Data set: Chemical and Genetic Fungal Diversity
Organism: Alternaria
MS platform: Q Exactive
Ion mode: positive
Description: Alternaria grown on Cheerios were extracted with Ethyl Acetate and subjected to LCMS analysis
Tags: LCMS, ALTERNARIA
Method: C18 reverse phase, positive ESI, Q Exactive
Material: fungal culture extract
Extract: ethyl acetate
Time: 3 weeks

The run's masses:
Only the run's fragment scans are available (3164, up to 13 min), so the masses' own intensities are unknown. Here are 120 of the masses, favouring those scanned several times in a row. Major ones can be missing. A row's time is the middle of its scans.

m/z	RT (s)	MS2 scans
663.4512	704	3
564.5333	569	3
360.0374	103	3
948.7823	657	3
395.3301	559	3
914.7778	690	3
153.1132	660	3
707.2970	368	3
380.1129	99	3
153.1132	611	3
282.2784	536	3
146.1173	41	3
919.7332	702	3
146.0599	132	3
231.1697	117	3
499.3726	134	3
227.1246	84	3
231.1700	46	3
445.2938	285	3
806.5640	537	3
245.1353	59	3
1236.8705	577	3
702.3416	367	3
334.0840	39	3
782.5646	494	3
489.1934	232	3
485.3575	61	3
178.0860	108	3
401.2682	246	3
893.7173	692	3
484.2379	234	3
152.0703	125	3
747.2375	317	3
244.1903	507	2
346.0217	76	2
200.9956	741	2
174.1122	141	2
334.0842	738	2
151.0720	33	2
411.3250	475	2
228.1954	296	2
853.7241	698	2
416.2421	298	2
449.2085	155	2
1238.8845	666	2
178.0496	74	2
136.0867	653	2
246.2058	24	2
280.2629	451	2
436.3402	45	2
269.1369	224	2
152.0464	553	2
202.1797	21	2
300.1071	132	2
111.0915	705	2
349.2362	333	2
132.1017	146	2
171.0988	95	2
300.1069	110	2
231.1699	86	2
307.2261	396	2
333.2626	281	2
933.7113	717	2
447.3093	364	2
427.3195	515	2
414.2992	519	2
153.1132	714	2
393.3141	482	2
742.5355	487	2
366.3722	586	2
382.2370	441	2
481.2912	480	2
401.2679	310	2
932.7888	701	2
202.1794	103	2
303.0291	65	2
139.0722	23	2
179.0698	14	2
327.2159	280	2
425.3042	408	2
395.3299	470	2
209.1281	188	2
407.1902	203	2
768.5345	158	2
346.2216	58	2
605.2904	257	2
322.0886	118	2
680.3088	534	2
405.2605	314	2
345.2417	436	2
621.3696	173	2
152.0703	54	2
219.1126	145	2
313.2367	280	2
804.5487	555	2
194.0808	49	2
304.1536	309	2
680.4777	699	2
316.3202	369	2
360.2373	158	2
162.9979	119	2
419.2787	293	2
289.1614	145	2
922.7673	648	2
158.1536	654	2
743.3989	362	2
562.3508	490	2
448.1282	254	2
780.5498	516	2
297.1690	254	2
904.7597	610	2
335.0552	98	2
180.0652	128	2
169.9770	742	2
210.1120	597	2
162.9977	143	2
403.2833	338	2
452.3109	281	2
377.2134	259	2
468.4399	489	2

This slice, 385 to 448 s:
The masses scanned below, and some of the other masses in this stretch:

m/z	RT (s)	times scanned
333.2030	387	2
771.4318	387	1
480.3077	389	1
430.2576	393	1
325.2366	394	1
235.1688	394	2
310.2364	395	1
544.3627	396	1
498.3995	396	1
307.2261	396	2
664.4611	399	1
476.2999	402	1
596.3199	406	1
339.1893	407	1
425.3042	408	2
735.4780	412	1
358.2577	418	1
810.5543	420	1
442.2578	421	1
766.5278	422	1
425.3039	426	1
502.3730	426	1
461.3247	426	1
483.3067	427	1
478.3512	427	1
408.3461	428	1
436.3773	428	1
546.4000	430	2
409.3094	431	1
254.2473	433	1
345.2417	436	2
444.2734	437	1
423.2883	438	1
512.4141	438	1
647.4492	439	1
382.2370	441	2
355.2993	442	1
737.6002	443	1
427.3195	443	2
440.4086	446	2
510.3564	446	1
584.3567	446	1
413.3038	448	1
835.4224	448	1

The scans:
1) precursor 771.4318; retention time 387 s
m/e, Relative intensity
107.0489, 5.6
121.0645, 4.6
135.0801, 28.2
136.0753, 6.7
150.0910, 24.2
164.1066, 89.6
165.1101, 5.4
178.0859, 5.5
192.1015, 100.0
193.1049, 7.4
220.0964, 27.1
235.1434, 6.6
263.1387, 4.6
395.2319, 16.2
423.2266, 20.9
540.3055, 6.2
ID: Small ions: 164.1066 C10H14NO+, 150.0910 C9H12NO+, 136.0753 C8H10NO+, 135.0801 C9H11O+, 107.0489 C7H7O+.

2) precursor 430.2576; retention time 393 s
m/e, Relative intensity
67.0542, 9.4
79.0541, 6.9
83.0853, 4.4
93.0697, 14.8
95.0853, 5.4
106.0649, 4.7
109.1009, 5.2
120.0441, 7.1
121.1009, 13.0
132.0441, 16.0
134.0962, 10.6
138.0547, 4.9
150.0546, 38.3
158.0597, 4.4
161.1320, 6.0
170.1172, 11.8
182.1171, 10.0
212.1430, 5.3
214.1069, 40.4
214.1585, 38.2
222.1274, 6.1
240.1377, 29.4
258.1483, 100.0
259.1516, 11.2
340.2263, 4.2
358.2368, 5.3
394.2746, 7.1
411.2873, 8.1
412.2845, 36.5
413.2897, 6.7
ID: Tentative composition C25H36NO5+.
Peak assignments: 358.2368 = C22H32NO3+ loss of C3H4O2; 340.2263 = C22H30NO2+ loss of C3H6O3; 258.1483 = C16H20NO2+; 240.1377 = C16H18NO+; 222.1274 = C16H16N+; 214.1585 = C15H20N+; 214.1069 = C10H16NO4+; 212.1430 = C15H18N+; 182.1171 = C10H16NO2+; 170.1172 = C9H16NO2+; 161.1320 = C12H17+; 158.0597 = C10H8NO+; 150.0546 = C8H8NO2+; 138.0547 = C7H8NO2+; 134.0962 = C9H12N+; 132.0441 = C8H6NO+; 120.0441 = C7H6NO+; 109.1009 = C8H13+; 106.0649 = C7H8N+; 95.0853 = C7H11+; 93.0697 = C7H9+; 83.0853 = C6H11+; 79.0541 = C6H7+; 67.0542 = C5H7+

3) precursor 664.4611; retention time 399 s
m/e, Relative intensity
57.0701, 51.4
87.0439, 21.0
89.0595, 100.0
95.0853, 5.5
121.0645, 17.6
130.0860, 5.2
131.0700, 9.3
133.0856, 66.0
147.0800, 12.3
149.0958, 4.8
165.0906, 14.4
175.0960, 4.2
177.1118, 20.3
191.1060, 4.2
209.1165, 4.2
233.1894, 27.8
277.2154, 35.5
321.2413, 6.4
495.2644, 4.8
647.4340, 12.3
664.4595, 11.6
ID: Ion formula C34H66NO11+; adduct and structure open.
Peak assignments: 664.4595 = precursor; 647.4340 = C34H63O11+ loss of NH3; 321.2413 = C20H33O3+; 277.2154 = C18H29O2+; 233.1894 = C16H25O+; 209.1165 = C12H17O3+; 191.1060 = C12H15O2+; 177.1118 = C8H17O4+; 175.0960 = C8H15O4+; 165.0906 = C10H13O2+; 149.0958 = C10H13O+; 147.0800 = C10H11O+; 133.0856 = C6H13O3+; 131.0700 = C6H11O3+; 121.0645 = C8H9O+; 95.0853 = C7H11+; 89.0595 = C4H9O2+; 87.0439 = C4H7O2+; 57.0701 = C4H9+

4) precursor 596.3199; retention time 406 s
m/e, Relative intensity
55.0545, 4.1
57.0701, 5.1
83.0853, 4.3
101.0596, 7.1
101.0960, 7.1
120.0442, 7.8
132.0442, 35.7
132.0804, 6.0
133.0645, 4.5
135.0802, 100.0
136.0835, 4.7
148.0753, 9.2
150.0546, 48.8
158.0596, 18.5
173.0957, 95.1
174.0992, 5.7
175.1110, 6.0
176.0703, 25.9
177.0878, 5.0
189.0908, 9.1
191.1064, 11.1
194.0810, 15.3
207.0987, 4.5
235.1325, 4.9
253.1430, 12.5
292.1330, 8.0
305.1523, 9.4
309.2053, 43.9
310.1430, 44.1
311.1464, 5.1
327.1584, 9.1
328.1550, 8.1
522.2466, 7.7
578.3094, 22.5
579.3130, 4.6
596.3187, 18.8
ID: Likely formula C34H45NO8 ([M+H]+, ion C34H46NO8+). Likely class: Benzene and substituted derivatives.
Peak assignments: 596.3187 = precursor; 578.3094 = C34H44NO7+ loss of H2O; 522.2466 = C30H36NO7+ loss of C4H10O; 327.1584 = C20H23O4+; 310.1430 = C19H20NO3+; 309.2053 = C18H29O4+; 305.1523 = C21H21O2+; 292.1330 = C19H18NO2+; 253.1430 = C14H21O4+; 235.1325 = C14H19O3+; 194.0810 = C10H12NO3+; 191.1064 = C12H15O2+; 189.0908 = C12H13O2+; 176.0703 = C10H10NO2+; 175.1110 = C12H15O+; 173.0957 = C12H13O+; 158.0596 = C10H8NO+; 150.0546 = C8H8NO2+; 148.0753 = C9H10NO+; 135.0802 = C9H11O+; 133.0645 = C9H9O+; 132.0804 = C9H10N+; 132.0442 = C8H6NO+; 120.0442 = C7H6NO+; 101.0960 = C6H13O+; 101.0596 = C5H9O2+; 83.0853 = C6H11+; 57.0701 = C4H9+; 55.0545 = C4H7+

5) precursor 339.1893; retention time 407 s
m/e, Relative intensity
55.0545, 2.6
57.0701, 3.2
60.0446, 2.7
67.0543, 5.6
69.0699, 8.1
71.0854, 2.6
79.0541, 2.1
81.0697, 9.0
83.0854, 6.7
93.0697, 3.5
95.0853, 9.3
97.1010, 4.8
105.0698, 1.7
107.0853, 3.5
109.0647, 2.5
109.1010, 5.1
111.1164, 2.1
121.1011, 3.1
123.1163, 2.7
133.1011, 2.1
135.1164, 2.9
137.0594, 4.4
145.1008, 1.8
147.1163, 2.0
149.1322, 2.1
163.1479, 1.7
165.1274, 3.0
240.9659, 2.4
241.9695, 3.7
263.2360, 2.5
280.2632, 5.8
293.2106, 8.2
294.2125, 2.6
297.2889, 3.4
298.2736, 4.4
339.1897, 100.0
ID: Small ions: 165.1274 C11H17O+, 163.1479 C12H19+, 149.1322 C11H17+, 147.1163 C11H15+, 145.1008 C11H13+, 135.1164 C10H15+, 133.1011 C10H13+, 123.1163 C9H15+, 111.1164 C8H15+, 109.1010 C8H13+, 109.0647 C7H9O+, 107.0853 C8H11+, 105.0698 C8H9+, 97.1010 C7H13+, 95.0853 C7H11+, 93.0697 C7H9+, 83.0854 C6H11+, 81.0697 C6H9+, 79.0541 C6H7+, 71.0854 C5H11+, 69.0699 C5H9+, 67.0543 C5H7+, 60.0446 C2H6NO+, 57.0701 C4H9+, 55.0545 C4H7+.

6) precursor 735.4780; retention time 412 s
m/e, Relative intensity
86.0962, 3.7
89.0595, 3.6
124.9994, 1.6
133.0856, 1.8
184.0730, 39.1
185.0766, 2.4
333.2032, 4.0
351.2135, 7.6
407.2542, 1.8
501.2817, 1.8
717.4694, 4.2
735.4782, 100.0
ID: Precursor loses H2O to 717.4694. Small ions: 89.0595 C4H9O2+, 86.0962 C5H12N+.

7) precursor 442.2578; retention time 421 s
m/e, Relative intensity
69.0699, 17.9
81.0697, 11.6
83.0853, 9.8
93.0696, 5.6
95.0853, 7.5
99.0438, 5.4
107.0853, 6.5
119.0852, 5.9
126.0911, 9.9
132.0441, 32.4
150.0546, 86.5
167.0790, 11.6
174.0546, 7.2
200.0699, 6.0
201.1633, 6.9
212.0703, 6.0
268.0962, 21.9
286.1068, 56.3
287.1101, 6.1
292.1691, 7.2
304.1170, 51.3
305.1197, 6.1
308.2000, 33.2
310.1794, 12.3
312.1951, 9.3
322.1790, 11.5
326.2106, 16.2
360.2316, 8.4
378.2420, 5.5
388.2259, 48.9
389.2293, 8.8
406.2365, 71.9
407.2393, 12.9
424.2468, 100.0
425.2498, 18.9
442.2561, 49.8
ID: Ion formula C26H36NO5+; adduct and structure open.
Peak assignments: 442.2561 = precursor; 424.2468 = C26H34NO4+ loss of H2O; 406.2365 = C26H32NO3+ loss of 2 H2O; 388.2259 = C26H30NO2+ loss of 3 H2O; 378.2420 = C25H32NO2+ loss of CH2O2 + H2O; 360.2316 = C25H30NO+; 326.2106 = C21H28NO2+; 322.1790 = C21H24NO2+; 312.1951 = C20H26NO2+; 310.1794 = C20H24NO2+; 308.2000 = C21H26NO+; 304.1170 = C16H18NO5+; 292.1691 = C20H22NO+; 286.1068 = C16H16NO4+; 268.0962 = C16H14NO3+; 212.0703 = C13H10NO2+; 201.1633 = C15H21+; 200.0699 = C12H10NO2+; 174.0546 = C10H8NO2+; 150.0546 = C8H8NO2+; 132.0441 = C8H6NO+; 126.0911 = C7H12NO+; 119.0852 = C9H11+; 107.0853 = C8H11+; 99.0438 = C5H7O2+; 95.0853 = C7H11+; 93.0696 = C7H9+; 83.0853 = C6H11+; 81.0697 = C6H9+; 69.0699 = C5H9+

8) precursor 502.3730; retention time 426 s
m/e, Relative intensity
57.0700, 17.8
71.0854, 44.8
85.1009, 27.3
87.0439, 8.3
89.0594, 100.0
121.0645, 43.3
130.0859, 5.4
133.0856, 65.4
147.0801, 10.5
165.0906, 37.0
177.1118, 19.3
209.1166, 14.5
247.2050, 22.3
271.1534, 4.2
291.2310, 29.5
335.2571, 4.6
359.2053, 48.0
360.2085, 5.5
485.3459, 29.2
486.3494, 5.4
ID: Ion formula C27H52NO7+; adduct and structure open. Likely class: Benzene and substituted derivatives.
Peak assignments: 485.3459 = C27H49O7+ loss of NH3; 359.2053 = C18H31O7+; 271.1534 = C14H23O5+; 247.2050 = C17H27O+; 209.1166 = C12H17O3+; 165.0906 = C10H13O2+; 147.0801 = C10H11O+; 121.0645 = C8H9O+; 87.0439 = C4H7O2+; 85.1009 = C6H13+; 71.0854 = C5H11+; 57.0700 = C4H9+

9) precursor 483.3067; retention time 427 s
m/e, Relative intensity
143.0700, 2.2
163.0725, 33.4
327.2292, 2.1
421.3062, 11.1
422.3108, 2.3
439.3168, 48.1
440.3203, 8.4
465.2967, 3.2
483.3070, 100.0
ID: Likely formula C28H44O5 ([M+Na]+, ion C28H44NaO5+).
Peak assignments: 483.3070 = precursor; 465.2967 = C28H42NaO4+ loss of H2O; 439.3168 = C27H44NaO3+ loss of CO2; 421.3062 = C27H42NaO2+ loss of CH2O3; 327.2292 = C20H32NaO2+; 163.0725 = C8H12NaO2+; 143.0700 = C7H11O3+

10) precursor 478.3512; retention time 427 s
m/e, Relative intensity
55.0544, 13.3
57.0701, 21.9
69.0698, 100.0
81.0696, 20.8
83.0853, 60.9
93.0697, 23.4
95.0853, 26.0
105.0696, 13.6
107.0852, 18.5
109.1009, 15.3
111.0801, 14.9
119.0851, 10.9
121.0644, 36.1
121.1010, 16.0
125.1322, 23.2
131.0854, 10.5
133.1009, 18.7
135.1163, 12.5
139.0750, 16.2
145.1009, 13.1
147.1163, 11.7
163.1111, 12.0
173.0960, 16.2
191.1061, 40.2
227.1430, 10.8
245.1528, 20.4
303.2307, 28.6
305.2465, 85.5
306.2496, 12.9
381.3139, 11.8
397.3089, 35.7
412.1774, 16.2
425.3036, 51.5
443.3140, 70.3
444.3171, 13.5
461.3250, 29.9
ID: Elutes with scan 9, and together they fit one molecule, C28H44O5, as [M+Na]+ there and [M+NH4]+ here. The ion is then C28H48NO5+.
Peak assignments: 461.3250 = C28H45O5+ loss of NH3; 443.3140 = C28H43O4+ loss of H2O + NH3; 425.3036 = C28H41O3+ loss of 2 H2O + NH3; 397.3089 = C27H41O2+; 381.3139 = C27H41O+; 305.2465 = C20H33O2+; 303.2307 = C20H31O2+; 245.1528 = C16H21O2+; 227.1430 = C16H19O+; 191.1061 = C12H15O2+; 173.0960 = C12H13O+; 163.1111 = C11H15O+; 147.1163 = C11H15+; 145.1009 = C11H13+; 139.0750 = C8H11O2+; 135.1163 = C10H15+; 133.1009 = C10H13+; 131.0854 = C10H11+; 125.1322 = C9H17+; 121.0644 = C8H9O+; 119.0851 = C9H11+; 111.0801 = C7H11O+; 109.1009 = C8H13+; 107.0852 = C8H11+; 105.0696 = C8H9+; 95.0853 = C7H11+; 93.0697 = C7H9+; 83.0853 = C6H11+; 81.0696 = C6H9+; 69.0698 = C5H9+; 57.0701 = C4H9+; 55.0544 = C4H7+

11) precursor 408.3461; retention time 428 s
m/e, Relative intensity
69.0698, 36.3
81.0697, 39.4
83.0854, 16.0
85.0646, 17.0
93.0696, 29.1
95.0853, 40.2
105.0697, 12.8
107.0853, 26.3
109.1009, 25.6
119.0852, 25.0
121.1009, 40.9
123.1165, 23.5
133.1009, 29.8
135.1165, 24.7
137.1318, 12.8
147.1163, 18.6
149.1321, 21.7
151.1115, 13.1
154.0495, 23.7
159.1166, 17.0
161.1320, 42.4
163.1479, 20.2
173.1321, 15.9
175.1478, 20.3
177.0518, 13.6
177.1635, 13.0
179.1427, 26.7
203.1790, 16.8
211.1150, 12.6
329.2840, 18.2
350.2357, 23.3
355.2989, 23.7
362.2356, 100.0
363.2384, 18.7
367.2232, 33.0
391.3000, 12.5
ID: Ion formula C25H46NO3+; adduct and structure open.
Peak assignments: 355.2989 = C25H39O+ loss of 2 H2O + NH3; 329.2840 = C23H37O+; 203.1790 = C15H23+; 179.1427 = C12H19O+; 177.1635 = C13H21+; 175.1478 = C13H19+; 173.1321 = C13H17+; 163.1479 = C12H19+; 161.1320 = C12H17+; 159.1166 = C12H15+; 154.0495 = C7H8NO3+; 151.1115 = C10H15O+; 149.1321 = C11H17+; 147.1163 = C11H15+; 137.1318 = C10H17+; 135.1165 = C10H15+; 133.1009 = C10H13+; 123.1165 = C9H15+; 119.0852 = C9H11+; 109.1009 = C8H13+; 107.0853 = C8H11+; 105.0697 = C8H9+; 95.0853 = C7H11+; 93.0696 = C7H9+; 85.0646 = C5H9O+; 83.0854 = C6H11+; 81.0697 = C6H9+; 69.0698 = C5H9+

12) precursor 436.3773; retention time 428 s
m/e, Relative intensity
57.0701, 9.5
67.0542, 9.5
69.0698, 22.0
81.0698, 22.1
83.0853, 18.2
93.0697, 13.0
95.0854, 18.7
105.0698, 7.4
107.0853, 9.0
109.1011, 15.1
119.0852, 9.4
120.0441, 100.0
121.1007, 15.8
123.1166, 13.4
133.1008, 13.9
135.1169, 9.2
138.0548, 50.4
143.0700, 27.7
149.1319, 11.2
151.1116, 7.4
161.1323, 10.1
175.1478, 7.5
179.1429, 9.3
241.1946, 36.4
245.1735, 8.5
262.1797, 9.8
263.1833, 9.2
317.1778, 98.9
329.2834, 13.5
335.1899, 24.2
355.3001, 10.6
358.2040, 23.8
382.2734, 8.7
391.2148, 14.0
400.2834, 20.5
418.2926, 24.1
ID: Tentative composition C27H50NO3+. Likely class: Steroids and steroid derivatives.
Peak assignments: 355.3001 = C25H39O+; 179.1429 = C12H19O+; 175.1478 = C13H19+; 161.1323 = C12H17+; 151.1116 = C10H15O+; 149.1319 = C11H17+; 143.0700 = C7H11O3+; 135.1169 = C10H15+; 133.1008 = C10H13+; 123.1166 = C9H15+; 119.0852 = C9H11+; 109.1011 = C8H13+; 107.0853 = C8H11+; 105.0698 = C8H9+; 95.0854 = C7H11+; 93.0697 = C7H9+; 83.0853 = C6H11+; 81.0698 = C6H9+; 69.0698 = C5H9+; 67.0542 = C5H7+; 57.0701 = C4H9+

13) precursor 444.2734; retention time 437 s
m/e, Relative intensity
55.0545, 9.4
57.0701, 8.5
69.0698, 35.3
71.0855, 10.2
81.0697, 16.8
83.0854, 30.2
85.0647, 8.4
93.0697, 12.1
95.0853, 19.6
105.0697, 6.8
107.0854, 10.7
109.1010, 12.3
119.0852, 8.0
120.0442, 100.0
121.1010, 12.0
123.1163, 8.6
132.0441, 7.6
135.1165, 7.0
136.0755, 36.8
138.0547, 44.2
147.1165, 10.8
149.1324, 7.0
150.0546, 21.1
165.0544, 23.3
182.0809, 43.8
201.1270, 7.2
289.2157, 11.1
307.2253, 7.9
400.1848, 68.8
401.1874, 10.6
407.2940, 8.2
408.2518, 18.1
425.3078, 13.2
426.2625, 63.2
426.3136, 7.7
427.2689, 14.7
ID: Likely formula C26H37NO5 ([M+H]+, ion C26H38NO5+).
Peak assignments: 426.2625 = C26H36NO4+ loss of H2O; 408.2518 = C26H34NO3+ loss of 2 H2O; 307.2253 = C19H31O3+; 289.2157 = C19H29O2+; 201.1270 = C14H17O+; 182.0809 = C9H12NO3+; 165.0544 = C9H9O3+; 150.0546 = C8H8NO2+; 149.1324 = C11H17+; 147.1165 = C11H15+; 138.0547 = C7H8NO2+; 136.0755 = C8H10NO+; 135.1165 = C10H15+; 132.0441 = C8H6NO+; 123.1163 = C9H15+; 120.0442 = C7H6NO+; 119.0852 = C9H11+; 109.1010 = C8H13+; 107.0854 = C8H11+; 105.0697 = C8H9+; 95.0853 = C7H11+; 93.0697 = C7H9+; 85.0647 = C5H9O+; 83.0854 = C6H11+; 81.0697 = C6H9+; 71.0855 = C5H11+; 69.0698 = C5H9+; 57.0701 = C4H9+; 55.0545 = C4H7+

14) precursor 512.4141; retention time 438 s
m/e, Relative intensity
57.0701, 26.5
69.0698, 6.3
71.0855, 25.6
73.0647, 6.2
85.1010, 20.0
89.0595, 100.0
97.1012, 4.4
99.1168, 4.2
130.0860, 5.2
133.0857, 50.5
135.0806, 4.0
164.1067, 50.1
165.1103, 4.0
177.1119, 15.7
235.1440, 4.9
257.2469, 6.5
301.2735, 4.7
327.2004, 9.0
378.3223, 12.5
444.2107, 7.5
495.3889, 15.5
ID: Ion formula C26H58NO8+; adduct and structure open. Likely class: Organooxygen compounds.
Peak assignments: 495.3889 = C26H55O8+ loss of NH3; 327.2004 = C14H31O8+; 257.2469 = C16H33O2+; 177.1119 = C8H17O4+; 164.1067 = C10H14NO+; 135.0806 = C9H11O+; 133.0857 = C6H13O3+; 99.1168 = C7H15+; 97.1012 = C7H13+; 89.0595 = C4H9O2+; 85.1010 = C6H13+; 73.0647 = C4H9O+; 71.0855 = C5H11+; 69.0698 = C5H9+; 57.0701 = C4H9+

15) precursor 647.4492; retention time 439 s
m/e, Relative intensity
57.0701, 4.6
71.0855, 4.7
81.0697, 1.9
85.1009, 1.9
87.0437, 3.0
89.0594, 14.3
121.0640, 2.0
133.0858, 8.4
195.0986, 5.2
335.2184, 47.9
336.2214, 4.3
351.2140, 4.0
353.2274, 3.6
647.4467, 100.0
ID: Ion formula C36H64NaO8+; adduct and structure open.
Peak assignments: 647.4467 = precursor; 351.2140 = C18H32NaO5+; 335.2184 = C18H32NaO4+; 195.0986 = C9H16NaO3+; 121.0640 = C8H9O+; 87.0437 = C4H7O2+; 85.1009 = C6H13+; 81.0697 = C6H9+; 71.0855 = C5H11+; 57.0701 = C4H9+

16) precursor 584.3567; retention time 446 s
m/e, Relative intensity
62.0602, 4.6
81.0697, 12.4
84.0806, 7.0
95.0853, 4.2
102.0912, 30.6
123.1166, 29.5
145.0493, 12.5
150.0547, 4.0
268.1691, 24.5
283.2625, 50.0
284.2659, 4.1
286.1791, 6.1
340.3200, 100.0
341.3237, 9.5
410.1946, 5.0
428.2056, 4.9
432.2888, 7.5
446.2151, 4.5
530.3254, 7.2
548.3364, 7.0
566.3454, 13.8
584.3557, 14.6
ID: Tentative composition C34H50NO7+.
Peak assignments: 584.3557 = precursor; 566.3454 = C34H48NO6+ loss of H2O; 548.3364 = C34H46NO5+ loss of 2 H2O; 530.3254 = C34H44NO4+ loss of 3 H2O; 446.2151 = C24H32NO7+; 432.2888 = C29H38NO2+; 428.2056 = C24H30NO6+; 410.1946 = C24H28NO5+; 340.3200 = C21H42NO2+; 286.1791 = C18H24NO2+; 283.2625 = C18H35O2+; 268.1691 = C18H22NO+; 150.0547 = C8H8NO2+; 145.0493 = C6H9O4+; 123.1166 = C9H15+; 102.0912 = C5H12NO+; 95.0853 = C7H11+; 84.0806 = C5H10N+; 81.0697 = C6H9+; 62.0602 = C2H8NO+

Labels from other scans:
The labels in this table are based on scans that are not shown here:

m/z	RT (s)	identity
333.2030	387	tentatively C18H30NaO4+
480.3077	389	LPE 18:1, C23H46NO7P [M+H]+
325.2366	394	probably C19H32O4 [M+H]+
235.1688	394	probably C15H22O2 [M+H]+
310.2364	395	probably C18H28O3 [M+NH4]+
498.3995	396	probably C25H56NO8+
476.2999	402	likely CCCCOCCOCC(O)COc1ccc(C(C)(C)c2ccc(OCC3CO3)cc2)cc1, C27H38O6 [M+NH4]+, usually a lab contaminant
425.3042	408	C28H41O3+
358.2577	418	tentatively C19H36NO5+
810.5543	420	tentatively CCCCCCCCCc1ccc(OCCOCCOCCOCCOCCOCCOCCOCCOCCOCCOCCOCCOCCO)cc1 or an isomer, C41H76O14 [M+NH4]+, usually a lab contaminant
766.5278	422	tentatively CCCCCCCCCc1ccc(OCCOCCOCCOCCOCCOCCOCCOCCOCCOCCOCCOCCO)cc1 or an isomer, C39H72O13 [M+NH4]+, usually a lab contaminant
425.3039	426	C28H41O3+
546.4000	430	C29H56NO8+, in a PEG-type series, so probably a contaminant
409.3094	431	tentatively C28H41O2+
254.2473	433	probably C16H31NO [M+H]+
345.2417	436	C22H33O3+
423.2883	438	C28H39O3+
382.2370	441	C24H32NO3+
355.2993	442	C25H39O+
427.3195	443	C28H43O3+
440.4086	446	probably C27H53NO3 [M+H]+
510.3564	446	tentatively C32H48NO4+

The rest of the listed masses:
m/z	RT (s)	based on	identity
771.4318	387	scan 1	unassigned
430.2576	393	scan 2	tentatively C25H36NO5+
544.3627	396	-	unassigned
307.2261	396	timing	probably [M+H-H2O]+ of the molecule that gives 325.2366 (C19H32O4)
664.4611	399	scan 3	C34H66NO11+
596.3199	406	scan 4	probably C34H45NO8 [M+H]+
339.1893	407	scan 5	unassigned
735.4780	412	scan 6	unassigned
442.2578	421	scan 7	C26H36NO5+
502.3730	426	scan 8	C27H52NO7+, in a PEG-type series, so probably a contaminant
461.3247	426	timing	probably [M+H]+ of the molecule that gives 483.3067 (C28H44O5)
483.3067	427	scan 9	probably C28H44O5 [M+Na]+
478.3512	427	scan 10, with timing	probably [M+NH4]+ of the molecule that gives 483.3067 (C28H44O5)
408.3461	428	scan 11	C25H46NO3+
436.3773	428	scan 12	tentatively C27H50NO3+
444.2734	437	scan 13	probably C26H37NO5 [M+H]+
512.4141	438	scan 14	C26H58NO8+
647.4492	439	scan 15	C36H64NaO8+
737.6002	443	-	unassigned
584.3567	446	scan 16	tentatively C34H50NO7+
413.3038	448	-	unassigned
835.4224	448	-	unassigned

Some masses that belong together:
- At 394 s, 2 masses probably come from one molecule, C19H32O4: 325.2366 [M+H]+ and 307.2261 [M+H-H2O]+.
- At 427 s, 3 masses probably come from one molecule, C28H44O5: 483.3067 [M+Na]+, 461.3247 [M+H]+ and 478.3512 [M+NH4]+.